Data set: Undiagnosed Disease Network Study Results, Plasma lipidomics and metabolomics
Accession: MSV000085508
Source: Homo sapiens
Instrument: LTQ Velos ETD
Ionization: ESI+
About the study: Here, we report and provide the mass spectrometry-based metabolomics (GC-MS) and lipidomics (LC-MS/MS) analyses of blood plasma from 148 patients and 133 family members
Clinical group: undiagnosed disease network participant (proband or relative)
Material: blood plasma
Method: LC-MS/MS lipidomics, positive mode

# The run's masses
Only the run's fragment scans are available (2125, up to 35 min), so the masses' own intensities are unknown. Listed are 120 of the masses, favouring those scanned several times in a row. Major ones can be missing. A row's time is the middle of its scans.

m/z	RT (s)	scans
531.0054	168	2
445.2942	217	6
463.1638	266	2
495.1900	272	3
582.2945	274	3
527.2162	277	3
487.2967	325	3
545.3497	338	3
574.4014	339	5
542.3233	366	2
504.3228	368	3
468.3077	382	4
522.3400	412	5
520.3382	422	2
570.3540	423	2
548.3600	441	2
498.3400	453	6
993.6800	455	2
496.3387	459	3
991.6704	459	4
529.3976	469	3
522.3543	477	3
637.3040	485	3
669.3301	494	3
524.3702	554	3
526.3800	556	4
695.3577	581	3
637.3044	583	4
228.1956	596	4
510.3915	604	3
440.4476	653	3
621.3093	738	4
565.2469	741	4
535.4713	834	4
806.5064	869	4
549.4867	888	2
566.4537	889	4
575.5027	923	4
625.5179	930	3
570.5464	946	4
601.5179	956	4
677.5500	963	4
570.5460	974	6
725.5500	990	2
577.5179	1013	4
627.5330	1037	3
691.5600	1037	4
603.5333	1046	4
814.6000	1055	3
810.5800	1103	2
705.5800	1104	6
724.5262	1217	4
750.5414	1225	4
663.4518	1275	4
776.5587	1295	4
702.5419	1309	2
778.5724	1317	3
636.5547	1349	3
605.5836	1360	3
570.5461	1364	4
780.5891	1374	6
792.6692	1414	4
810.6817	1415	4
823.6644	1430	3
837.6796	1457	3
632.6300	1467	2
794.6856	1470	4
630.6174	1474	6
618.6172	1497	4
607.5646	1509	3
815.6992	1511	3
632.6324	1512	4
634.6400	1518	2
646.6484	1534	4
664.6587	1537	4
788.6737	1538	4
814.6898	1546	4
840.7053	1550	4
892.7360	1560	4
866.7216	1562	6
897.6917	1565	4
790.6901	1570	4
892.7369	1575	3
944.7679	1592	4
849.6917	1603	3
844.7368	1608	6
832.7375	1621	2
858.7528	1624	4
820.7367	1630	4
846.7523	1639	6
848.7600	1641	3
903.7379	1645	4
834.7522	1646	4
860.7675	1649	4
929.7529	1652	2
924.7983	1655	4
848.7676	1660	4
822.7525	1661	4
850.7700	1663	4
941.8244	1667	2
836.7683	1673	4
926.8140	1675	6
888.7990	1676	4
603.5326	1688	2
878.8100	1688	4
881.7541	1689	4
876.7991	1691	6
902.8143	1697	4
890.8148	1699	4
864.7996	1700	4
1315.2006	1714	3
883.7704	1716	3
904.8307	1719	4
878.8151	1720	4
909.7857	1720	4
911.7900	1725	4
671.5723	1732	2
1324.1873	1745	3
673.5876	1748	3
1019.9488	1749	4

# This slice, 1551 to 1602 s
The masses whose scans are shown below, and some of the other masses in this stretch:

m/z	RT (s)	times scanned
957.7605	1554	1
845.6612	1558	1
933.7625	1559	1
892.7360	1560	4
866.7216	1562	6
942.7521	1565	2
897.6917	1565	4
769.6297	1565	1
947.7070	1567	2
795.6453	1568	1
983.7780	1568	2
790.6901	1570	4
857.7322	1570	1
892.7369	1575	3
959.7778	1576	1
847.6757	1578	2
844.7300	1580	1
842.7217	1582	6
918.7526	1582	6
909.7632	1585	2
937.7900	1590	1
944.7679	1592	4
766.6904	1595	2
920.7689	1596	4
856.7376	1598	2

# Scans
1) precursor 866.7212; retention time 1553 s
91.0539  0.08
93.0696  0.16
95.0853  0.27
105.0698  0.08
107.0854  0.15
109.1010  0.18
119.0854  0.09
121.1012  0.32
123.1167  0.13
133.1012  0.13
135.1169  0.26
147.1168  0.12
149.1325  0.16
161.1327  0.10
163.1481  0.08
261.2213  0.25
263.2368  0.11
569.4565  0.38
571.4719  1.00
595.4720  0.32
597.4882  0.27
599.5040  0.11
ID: triacylglycerol; TG 52:7; C55H92O6; [M+NH4]+.
Assigned peaks: 91.0539 C7H7+; 93.0696 C7H9+; 95.0853 C7H11+; 105.0698 C8H9+; 107.0854 C8H11+; 109.1010 C8H13+; 119.0854 C9H11+; 121.1012 C9H13+; 123.1167 C9H15+; 133.1012 C10H13+; 135.1169 C10H15+; 147.1168 C11H15+; 149.1325 C11H17+; 161.1327 C12H17+; 163.1481 C12H19+; 261.2213 C18H29O+; 263.2368 C18H31O+; 569.4565 C37H61O4+; 571.4719 C37H63O4+; 595.4720 C39H63O4+; 597.4882 C39H65O4+; 599.5040 C39H67O4+

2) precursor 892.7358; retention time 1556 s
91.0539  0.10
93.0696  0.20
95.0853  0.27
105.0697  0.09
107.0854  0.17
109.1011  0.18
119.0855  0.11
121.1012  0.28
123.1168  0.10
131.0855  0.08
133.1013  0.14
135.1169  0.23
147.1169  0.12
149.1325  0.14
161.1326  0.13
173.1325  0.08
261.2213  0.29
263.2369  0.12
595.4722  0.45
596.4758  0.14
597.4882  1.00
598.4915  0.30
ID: [M+NH4]+ of TG 54:8, C57H94O6 (rule-based lipid annotation).
Assigned peaks: 91.0539 C7H7+; 93.0696 C7H9+; 95.0853 C7H11+; 105.0697 C8H9+; 107.0854 C8H11+; 109.1011 C8H13+; 119.0855 C9H11+; 121.1012 C9H13+; 123.1168 C9H15+; 131.0855 C10H11+; 133.1013 C10H13+; 135.1169 C10H15+; 147.1169 C11H15+; 149.1325 C11H17+; 161.1326 C12H17+; 173.1325 C13H17+; 261.2213 C18H29O+; 263.2369 C18H31O+; 595.4722 C39H63O4+; 597.4882 C39H65O4+

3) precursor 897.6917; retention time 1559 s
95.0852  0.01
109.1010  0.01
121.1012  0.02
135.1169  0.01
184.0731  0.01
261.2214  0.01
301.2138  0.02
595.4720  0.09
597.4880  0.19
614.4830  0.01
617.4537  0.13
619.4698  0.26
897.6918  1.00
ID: Likely formula C57H94O6 ([M+Na]+, ion C57H94NaO6+). Likely class: Glycerolipids.
Assigned peaks: 95.0852 C7H11+; 109.1010 C8H13+; 121.1012 C9H13+; 135.1169 C10H15+; 261.2214 C18H29O+; 301.2138 C18H30NaO2+; 595.4720 C39H63O4+; 597.4880 C39H65O4+; 897.6918 C57H94NaO6+ precursor

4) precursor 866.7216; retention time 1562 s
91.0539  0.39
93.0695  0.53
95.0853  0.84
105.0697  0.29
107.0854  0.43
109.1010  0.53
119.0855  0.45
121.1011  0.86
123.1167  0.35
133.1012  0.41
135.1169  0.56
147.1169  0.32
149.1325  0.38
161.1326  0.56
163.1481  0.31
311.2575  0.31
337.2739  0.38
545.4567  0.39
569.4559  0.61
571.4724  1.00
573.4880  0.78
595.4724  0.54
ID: Lipid: TG 52:7 (C55H92O6, [M+NH4]+).
Assigned peaks: 91.0539 C7H7+; 93.0695 C7H9+; 95.0853 C7H11+; 105.0697 C8H9+; 107.0854 C8H11+; 109.1010 C8H13+; 119.0855 C9H11+; 121.1011 C9H13+; 123.1167 C9H15+; 133.1012 C10H13+; 135.1169 C10H15+; 147.1169 C11H15+; 149.1325 C11H17+; 161.1326 C12H17+; 163.1481 C12H19+; 311.2575 C19H35O3+; 337.2739 C21H37O3+; 545.4567 C35H61O4+; 569.4559 C37H61O4+; 571.4724 C37H63O4+; 573.4880 C37H65O4+; 595.4724 C39H63O4+

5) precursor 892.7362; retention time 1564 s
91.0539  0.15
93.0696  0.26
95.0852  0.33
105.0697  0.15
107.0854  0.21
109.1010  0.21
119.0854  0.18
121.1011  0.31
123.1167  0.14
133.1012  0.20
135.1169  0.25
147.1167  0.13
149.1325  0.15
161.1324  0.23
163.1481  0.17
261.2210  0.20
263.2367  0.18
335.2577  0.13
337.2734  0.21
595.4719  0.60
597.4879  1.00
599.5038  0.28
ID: triacylglycerol; TG 54:8; C57H94O6; [M+NH4]+.
Assigned peaks: 91.0539 C7H7+; 93.0696 C7H9+; 95.0852 C7H11+; 105.0697 C8H9+; 107.0854 C8H11+; 109.1010 C8H13+; 119.0854 C9H11+; 121.1011 C9H13+; 123.1167 C9H15+; 133.1012 C10H13+; 135.1169 C10H15+; 147.1167 C11H15+; 149.1325 C11H17+; 161.1324 C12H17+; 163.1481 C12H19+; 261.2210 C18H29O+; 263.2367 C18H31O+; 335.2577 C21H35O3+; 337.2734 C21H37O3+; 595.4719 C39H63O4+; 597.4879 C39H65O4+; 599.5038 C39H67O4+

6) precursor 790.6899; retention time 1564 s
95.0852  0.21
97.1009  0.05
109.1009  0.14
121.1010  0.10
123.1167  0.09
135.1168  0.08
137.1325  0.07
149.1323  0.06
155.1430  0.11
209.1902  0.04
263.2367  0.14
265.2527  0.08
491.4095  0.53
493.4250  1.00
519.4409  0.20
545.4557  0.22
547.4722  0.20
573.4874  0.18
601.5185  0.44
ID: [M+NH4]+ of TG 46:3, C49H88O6 (rule-based lipid annotation). Sum composition; the individual chains are not resolved.
Assigned peaks: 95.0852 C7H11+; 97.1009 C7H13+; 109.1009 C8H13+; 121.1010 C9H13+; 123.1167 C9H15+; 135.1168 C10H15+; 137.1325 C10H17+; 149.1323 C11H17+; 155.1430 C10H19O+; 209.1902 C14H25O+; 263.2367 C18H31O+; 265.2527 C18H33O+; 491.4095 C31H55O4+; 493.4250 C31H57O4+; 519.4409 C33H59O4+; 545.4557 C35H61O4+; 547.4722 C35H63O4+; 573.4874 C37H65O4+; 601.5185 C39H69O4+

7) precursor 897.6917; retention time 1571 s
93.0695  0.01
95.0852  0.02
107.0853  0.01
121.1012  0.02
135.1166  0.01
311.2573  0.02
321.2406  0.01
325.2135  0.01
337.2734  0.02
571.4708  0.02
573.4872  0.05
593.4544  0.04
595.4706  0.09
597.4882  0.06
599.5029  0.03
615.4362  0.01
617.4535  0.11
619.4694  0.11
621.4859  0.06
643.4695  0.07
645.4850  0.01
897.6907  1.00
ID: Likely formula C57H94O6 ([M+Na]+, ion C57H94NaO6+). Likely class: Glycerolipids.
Assigned peaks: 93.0695 C7H9+; 95.0852 C7H11+; 107.0853 C8H11+; 121.1012 C9H13+; 135.1166 C10H15+; 311.2573 C19H35O3+; 321.2406 C18H34NaO3+; 325.2135 C20H30NaO2+; 337.2734 C21H37O3+; 597.4882 C39H65O4+; 615.4362 C39H60NaO4+; 897.6907 C57H94NaO6+ precursor

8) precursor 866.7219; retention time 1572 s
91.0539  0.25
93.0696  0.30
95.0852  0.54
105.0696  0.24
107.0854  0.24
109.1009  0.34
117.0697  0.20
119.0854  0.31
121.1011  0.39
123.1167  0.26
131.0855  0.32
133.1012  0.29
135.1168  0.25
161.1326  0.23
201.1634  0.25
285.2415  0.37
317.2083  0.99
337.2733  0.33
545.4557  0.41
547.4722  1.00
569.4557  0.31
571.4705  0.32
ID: [M+NH4]+ of TG 52:7, C55H92O6 (rule-based lipid annotation).
Assigned peaks: 91.0539 C7H7+; 93.0696 C7H9+; 95.0852 C7H11+; 105.0696 C8H9+; 107.0854 C8H11+; 109.1009 C8H13+; 117.0697 C9H9+; 119.0854 C9H11+; 121.1011 C9H13+; 123.1167 C9H15+; 131.0855 C10H11+; 133.1012 C10H13+; 135.1168 C10H15+; 161.1326 C12H17+; 201.1634 C15H21+; 285.2415 C17H33O3+; 337.2733 C21H37O3+; 545.4557 C35H61O4+; 547.4722 C35H63O4+; 569.4557 C37H61O4+; 571.4705 C37H63O4+

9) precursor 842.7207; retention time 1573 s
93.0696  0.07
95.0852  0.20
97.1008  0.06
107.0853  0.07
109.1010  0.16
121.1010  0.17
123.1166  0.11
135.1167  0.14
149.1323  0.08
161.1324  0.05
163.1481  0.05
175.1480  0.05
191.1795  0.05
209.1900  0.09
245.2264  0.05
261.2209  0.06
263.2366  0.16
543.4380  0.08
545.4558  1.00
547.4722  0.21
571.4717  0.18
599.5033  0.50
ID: triacylglycerol; TG 50:5; C53H92O6; [M+NH4]+.
Assigned peaks: 93.0696 C7H9+; 95.0852 C7H11+; 97.1008 C7H13+; 107.0853 C8H11+; 109.1010 C8H13+; 121.1010 C9H13+; 123.1166 C9H15+; 135.1167 C10H15+; 149.1323 C11H17+; 161.1324 C12H17+; 163.1481 C12H19+; 175.1480 C13H19+; 191.1795 C14H23+; 209.1900 C14H25O+; 245.2264 C18H29+; 261.2209 C18H29O+; 263.2366 C18H31O+; 543.4380 C35H59O4+; 545.4558 C35H61O4+; 547.4722 C35H63O4+; 571.4717 C37H63O4+; 599.5033 C39H67O4+

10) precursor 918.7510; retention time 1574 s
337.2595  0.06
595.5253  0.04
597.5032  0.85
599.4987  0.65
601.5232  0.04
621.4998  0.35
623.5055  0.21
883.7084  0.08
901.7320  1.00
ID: The ion is C59H100NO6+.

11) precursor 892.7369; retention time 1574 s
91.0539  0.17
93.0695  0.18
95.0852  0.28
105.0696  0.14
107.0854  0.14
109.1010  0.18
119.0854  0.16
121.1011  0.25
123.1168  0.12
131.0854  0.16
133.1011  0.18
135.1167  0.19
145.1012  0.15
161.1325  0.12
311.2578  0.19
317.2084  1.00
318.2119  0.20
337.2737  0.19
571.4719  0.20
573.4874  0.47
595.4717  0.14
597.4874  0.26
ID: Lipid: TG 54:8 (C57H94O6, [M+NH4]+).
Assigned peaks: 91.0539 C7H7+; 93.0695 C7H9+; 95.0852 C7H11+; 105.0696 C8H9+; 107.0854 C8H11+; 109.1010 C8H13+; 119.0854 C9H11+; 121.1011 C9H13+; 123.1168 C9H15+; 131.0854 C10H11+; 133.1011 C10H13+; 135.1167 C10H15+; 145.1012 C11H13+; 161.1325 C12H17+; 311.2578 C19H35O3+; 337.2737 C21H37O3+; 571.4719 C37H63O4+; 573.4874 C37H65O4+; 595.4717 C39H63O4+; 597.4874 C39H65O4+

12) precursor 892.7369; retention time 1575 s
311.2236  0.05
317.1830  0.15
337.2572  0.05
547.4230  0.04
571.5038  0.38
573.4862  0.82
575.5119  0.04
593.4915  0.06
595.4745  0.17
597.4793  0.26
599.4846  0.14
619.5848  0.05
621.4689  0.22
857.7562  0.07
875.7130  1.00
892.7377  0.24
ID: Ion formula probably C57H98NO6+.
Assigned peaks: 337.2572 C17H37O6+; 573.4862 C37H65O4+; 593.4915 C40H65O3+; 875.7130 C57H95O6+; 892.7377 C57H98NO6+ precursor

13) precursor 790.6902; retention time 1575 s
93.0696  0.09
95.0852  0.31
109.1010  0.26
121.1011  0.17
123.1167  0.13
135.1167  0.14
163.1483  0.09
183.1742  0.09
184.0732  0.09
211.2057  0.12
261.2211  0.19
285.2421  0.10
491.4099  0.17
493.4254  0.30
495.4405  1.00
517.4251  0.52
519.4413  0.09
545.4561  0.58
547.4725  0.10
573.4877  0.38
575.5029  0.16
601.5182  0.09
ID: [M+NH4]+ of TG 46:3, C49H88O6 (rule-based lipid annotation).
Assigned peaks: 93.0696 C7H9+; 95.0852 C7H11+; 109.1010 C8H13+; 121.1011 C9H13+; 123.1167 C9H15+; 135.1167 C10H15+; 163.1483 C12H19+; 183.1742 C12H23O+; 211.2057 C14H27O+; 261.2211 C18H29O+; 285.2421 C17H33O3+; 491.4099 C31H55O4+; 493.4254 C31H57O4+; 495.4405 C31H59O4+; 517.4251 C33H57O4+; 519.4413 C33H59O4+; 545.4561 C35H61O4+; 547.4725 C35H63O4+; 573.4877 C37H65O4+; 575.5029 C37H67O4+; 601.5182 C39H69O4+

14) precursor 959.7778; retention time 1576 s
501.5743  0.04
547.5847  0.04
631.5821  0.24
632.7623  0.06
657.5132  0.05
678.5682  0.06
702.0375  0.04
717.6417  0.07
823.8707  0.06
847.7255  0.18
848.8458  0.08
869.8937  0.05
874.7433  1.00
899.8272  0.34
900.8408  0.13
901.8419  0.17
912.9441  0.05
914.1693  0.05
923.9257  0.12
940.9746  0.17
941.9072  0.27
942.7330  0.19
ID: Ion formula probably C61H103N2O6+. This ion alone may not settle the call.

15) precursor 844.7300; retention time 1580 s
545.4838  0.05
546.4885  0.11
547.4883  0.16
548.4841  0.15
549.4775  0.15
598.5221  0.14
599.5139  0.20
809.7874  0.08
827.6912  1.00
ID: Ion formula probably C53H96NO6+. The selected precursor is its M+2 isotope peak.

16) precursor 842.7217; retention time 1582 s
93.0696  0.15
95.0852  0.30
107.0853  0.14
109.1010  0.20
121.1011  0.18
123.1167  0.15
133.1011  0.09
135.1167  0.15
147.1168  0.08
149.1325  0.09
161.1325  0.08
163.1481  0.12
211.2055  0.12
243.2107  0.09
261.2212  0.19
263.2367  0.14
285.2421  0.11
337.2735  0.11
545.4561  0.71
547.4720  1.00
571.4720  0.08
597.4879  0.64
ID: [M+NH4]+ of TG 50:5, C53H92O6 (rule-based lipid annotation). Only the total of carbons and double bonds is known.
Assigned peaks: 93.0696 C7H9+; 95.0852 C7H11+; 107.0853 C8H11+; 109.1010 C8H13+; 121.1011 C9H13+; 123.1167 C9H15+; 133.1011 C10H13+; 135.1167 C10H15+; 147.1168 C11H15+; 149.1325 C11H17+; 161.1325 C12H17+; 163.1481 C12H19+; 211.2055 C14H27O+; 243.2107 C18H27+; 261.2212 C18H29O+; 263.2367 C18H31O+; 285.2421 C17H33O3+; 337.2735 C21H37O3+; 545.4561 C35H61O4+; 547.4720 C35H63O4+; 571.4720 C37H63O4+; 597.4879 C39H65O4+

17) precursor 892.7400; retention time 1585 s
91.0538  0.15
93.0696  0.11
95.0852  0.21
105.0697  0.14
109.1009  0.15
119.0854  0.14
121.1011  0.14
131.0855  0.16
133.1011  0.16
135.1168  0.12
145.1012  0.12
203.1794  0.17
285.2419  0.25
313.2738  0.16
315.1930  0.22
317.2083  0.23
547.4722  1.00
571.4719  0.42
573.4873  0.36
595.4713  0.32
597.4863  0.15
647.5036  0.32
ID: [M+NH4]+ of TG 54:8, C57H94O6 (rule-based lipid annotation).
Assigned peaks: 91.0538 C7H7+; 93.0696 C7H9+; 95.0852 C7H11+; 105.0697 C8H9+; 109.1009 C8H13+; 119.0854 C9H11+; 121.1011 C9H13+; 131.0855 C10H11+; 133.1011 C10H13+; 135.1168 C10H15+; 145.1012 C11H13+; 203.1794 C15H23+; 285.2419 C17H33O3+; 313.2738 C19H37O3+; 547.4722 C35H63O4+; 571.4719 C37H63O4+; 573.4873 C37H65O4+; 595.4713 C39H63O4+; 597.4863 C39H65O4+; 647.5036 C43H67O4+

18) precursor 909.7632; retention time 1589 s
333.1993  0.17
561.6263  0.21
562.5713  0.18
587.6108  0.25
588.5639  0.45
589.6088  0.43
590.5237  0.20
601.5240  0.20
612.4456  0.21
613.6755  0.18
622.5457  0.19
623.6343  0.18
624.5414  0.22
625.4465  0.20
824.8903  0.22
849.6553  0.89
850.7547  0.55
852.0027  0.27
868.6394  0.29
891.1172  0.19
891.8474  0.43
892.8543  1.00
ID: Ion formula probably C57H101N2O6+. This ion alone may not settle the call.

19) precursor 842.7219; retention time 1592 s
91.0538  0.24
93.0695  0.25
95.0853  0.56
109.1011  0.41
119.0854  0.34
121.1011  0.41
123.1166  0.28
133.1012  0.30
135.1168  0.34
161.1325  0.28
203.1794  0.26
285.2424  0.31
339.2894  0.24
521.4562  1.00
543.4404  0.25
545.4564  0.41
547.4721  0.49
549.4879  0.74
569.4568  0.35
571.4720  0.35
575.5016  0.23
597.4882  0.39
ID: triacylglycerol; TG 50:5; C53H92O6; [M+NH4]+.
Assigned peaks: 91.0538 C7H7+; 93.0695 C7H9+; 95.0853 C7H11+; 109.1011 C8H13+; 119.0854 C9H11+; 121.1011 C9H13+; 123.1166 C9H15+; 133.1012 C10H13+; 135.1168 C10H15+; 161.1325 C12H17+; 203.1794 C15H23+; 285.2424 C17H33O3+; 339.2894 C21H39O3+; 521.4562 C33H61O4+; 543.4404 C35H59O4+; 545.4564 C35H61O4+; 547.4721 C35H63O4+; 549.4879 C35H65O4+; 569.4568 C37H61O4+; 571.4720 C37H63O4+; 575.5016 C37H67O4+; 597.4882 C39H65O4+

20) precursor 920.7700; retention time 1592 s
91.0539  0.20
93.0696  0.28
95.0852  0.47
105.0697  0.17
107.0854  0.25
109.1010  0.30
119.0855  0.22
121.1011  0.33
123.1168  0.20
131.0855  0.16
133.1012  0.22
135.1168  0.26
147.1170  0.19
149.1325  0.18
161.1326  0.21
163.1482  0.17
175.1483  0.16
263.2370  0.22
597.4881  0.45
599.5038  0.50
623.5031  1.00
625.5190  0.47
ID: [M+NH4]+ of TG 56:8, C59H98O6 (rule-based lipid annotation).
Assigned peaks: 91.0539 C7H7+; 93.0696 C7H9+; 95.0852 C7H11+; 105.0697 C8H9+; 107.0854 C8H11+; 109.1010 C8H13+; 119.0855 C9H11+; 121.1011 C9H13+; 123.1168 C9H15+; 131.0855 C10H11+; 133.1012 C10H13+; 135.1168 C10H15+; 147.1170 C11H15+; 149.1325 C11H17+; 161.1326 C12H17+; 163.1482 C12H19+; 175.1483 C13H19+; 263.2370 C18H31O+; 597.4881 C39H65O4+; 599.5038 C39H67O4+; 623.5031 C41H67O4+; 625.5190 C41H69O4+

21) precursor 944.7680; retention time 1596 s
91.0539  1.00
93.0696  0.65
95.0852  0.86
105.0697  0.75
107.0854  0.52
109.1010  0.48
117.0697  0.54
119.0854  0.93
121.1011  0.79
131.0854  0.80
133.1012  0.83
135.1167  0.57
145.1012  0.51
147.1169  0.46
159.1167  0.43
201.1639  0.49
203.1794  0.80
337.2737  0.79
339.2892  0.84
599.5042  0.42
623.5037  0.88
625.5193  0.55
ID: Level 3: TG 58:10 | C61H98O6 | [M+NH4]+.
Assigned peaks: 91.0539 C7H7+; 93.0696 C7H9+; 95.0852 C7H11+; 105.0697 C8H9+; 107.0854 C8H11+; 109.1010 C8H13+; 117.0697 C9H9+; 119.0854 C9H11+; 121.1011 C9H13+; 131.0854 C10H11+; 133.1012 C10H13+; 135.1167 C10H15+; 145.1012 C11H13+; 147.1169 C11H15+; 159.1167 C12H15+; 201.1639 C15H21+; 203.1794 C15H23+; 337.2737 C21H37O3+; 339.2892 C21H39O3+; 599.5042 C39H67O4+; 623.5037 C41H67O4+; 625.5193 C41H69O4+

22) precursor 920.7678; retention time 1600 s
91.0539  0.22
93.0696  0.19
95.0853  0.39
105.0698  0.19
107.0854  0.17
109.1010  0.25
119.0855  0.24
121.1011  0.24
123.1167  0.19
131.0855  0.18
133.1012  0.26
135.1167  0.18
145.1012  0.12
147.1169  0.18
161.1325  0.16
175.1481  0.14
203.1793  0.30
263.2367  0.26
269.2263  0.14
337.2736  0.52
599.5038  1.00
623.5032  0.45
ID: [M+NH4]+ of TG 56:8, C59H98O6 (rule-based lipid annotation). Only the total of carbons and double bonds is known.
Assigned peaks: 91.0539 C7H7+; 93.0696 C7H9+; 95.0853 C7H11+; 105.0698 C8H9+; 107.0854 C8H11+; 109.1010 C8H13+; 119.0855 C9H11+; 121.1011 C9H13+; 123.1167 C9H15+; 131.0855 C10H11+; 133.1012 C10H13+; 135.1167 C10H15+; 145.1012 C11H13+; 147.1169 C11H15+; 161.1325 C12H17+; 175.1481 C13H19+; 203.1793 C15H23+; 263.2367 C18H31O+; 269.2263 C20H29+; 337.2736 C21H37O3+; 599.5038 C39H67O4+; 623.5032 C41H67O4+

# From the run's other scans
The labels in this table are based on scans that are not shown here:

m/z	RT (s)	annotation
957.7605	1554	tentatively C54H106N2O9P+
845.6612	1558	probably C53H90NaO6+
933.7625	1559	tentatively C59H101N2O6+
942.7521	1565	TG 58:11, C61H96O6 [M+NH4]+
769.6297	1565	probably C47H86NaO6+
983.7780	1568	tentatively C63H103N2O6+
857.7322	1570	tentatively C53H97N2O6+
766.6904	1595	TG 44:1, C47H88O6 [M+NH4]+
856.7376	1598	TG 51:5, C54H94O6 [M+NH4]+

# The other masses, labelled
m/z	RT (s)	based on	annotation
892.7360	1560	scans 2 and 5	TG 54:8, C57H94O6 [M+NH4]+
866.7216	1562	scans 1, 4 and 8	TG 52:7, C55H92O6 [M+NH4]+
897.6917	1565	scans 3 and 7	probably C57H94O6 [M+Na]+
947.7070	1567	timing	probably [M+Na]+ of the molecule that gives 942.7521 (TG 58:11)
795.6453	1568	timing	probably [M+Na]+ of the molecule that gives 790.6901 (TG 46:3)
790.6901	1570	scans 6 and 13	TG 46:3, C49H88O6 [M+NH4]+
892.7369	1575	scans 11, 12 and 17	TG 54:8, C57H94O6 [M+NH4]+
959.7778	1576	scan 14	tentatively C61H103N2O6+
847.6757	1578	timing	probably [M+Na]+ of the molecule that gives 842.7217 (TG 50:5)
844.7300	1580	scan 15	perhaps an isotope peak of C53H96NO6+
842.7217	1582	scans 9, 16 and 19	TG 50:5, C53H92O6 [M+NH4]+
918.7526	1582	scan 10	probably C59H100NO6+
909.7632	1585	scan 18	tentatively C57H101N2O6+
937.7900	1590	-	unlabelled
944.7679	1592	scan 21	TG 58:10, C61H98O6 [M+NH4]+
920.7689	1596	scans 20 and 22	TG 56:8, C59H98O6 [M+NH4]+

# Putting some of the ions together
- At 1565 s, 2 masses probably come from one molecule, TG 58:11 (C61H96O6): 942.7521 [M+NH4]+ and 947.7070 [M+Na]+.
- At 1570 s, 2 masses probably come from one molecule, TG 46:3 (C49H88O6): 790.6901 [M+NH4]+ and 795.6453 [M+Na]+.
- At 1582 s, 2 masses probably come from one molecule, TG 50:5 (C53H92O6): 842.7217 [M+NH4]+ and 847.6757 [M+Na]+.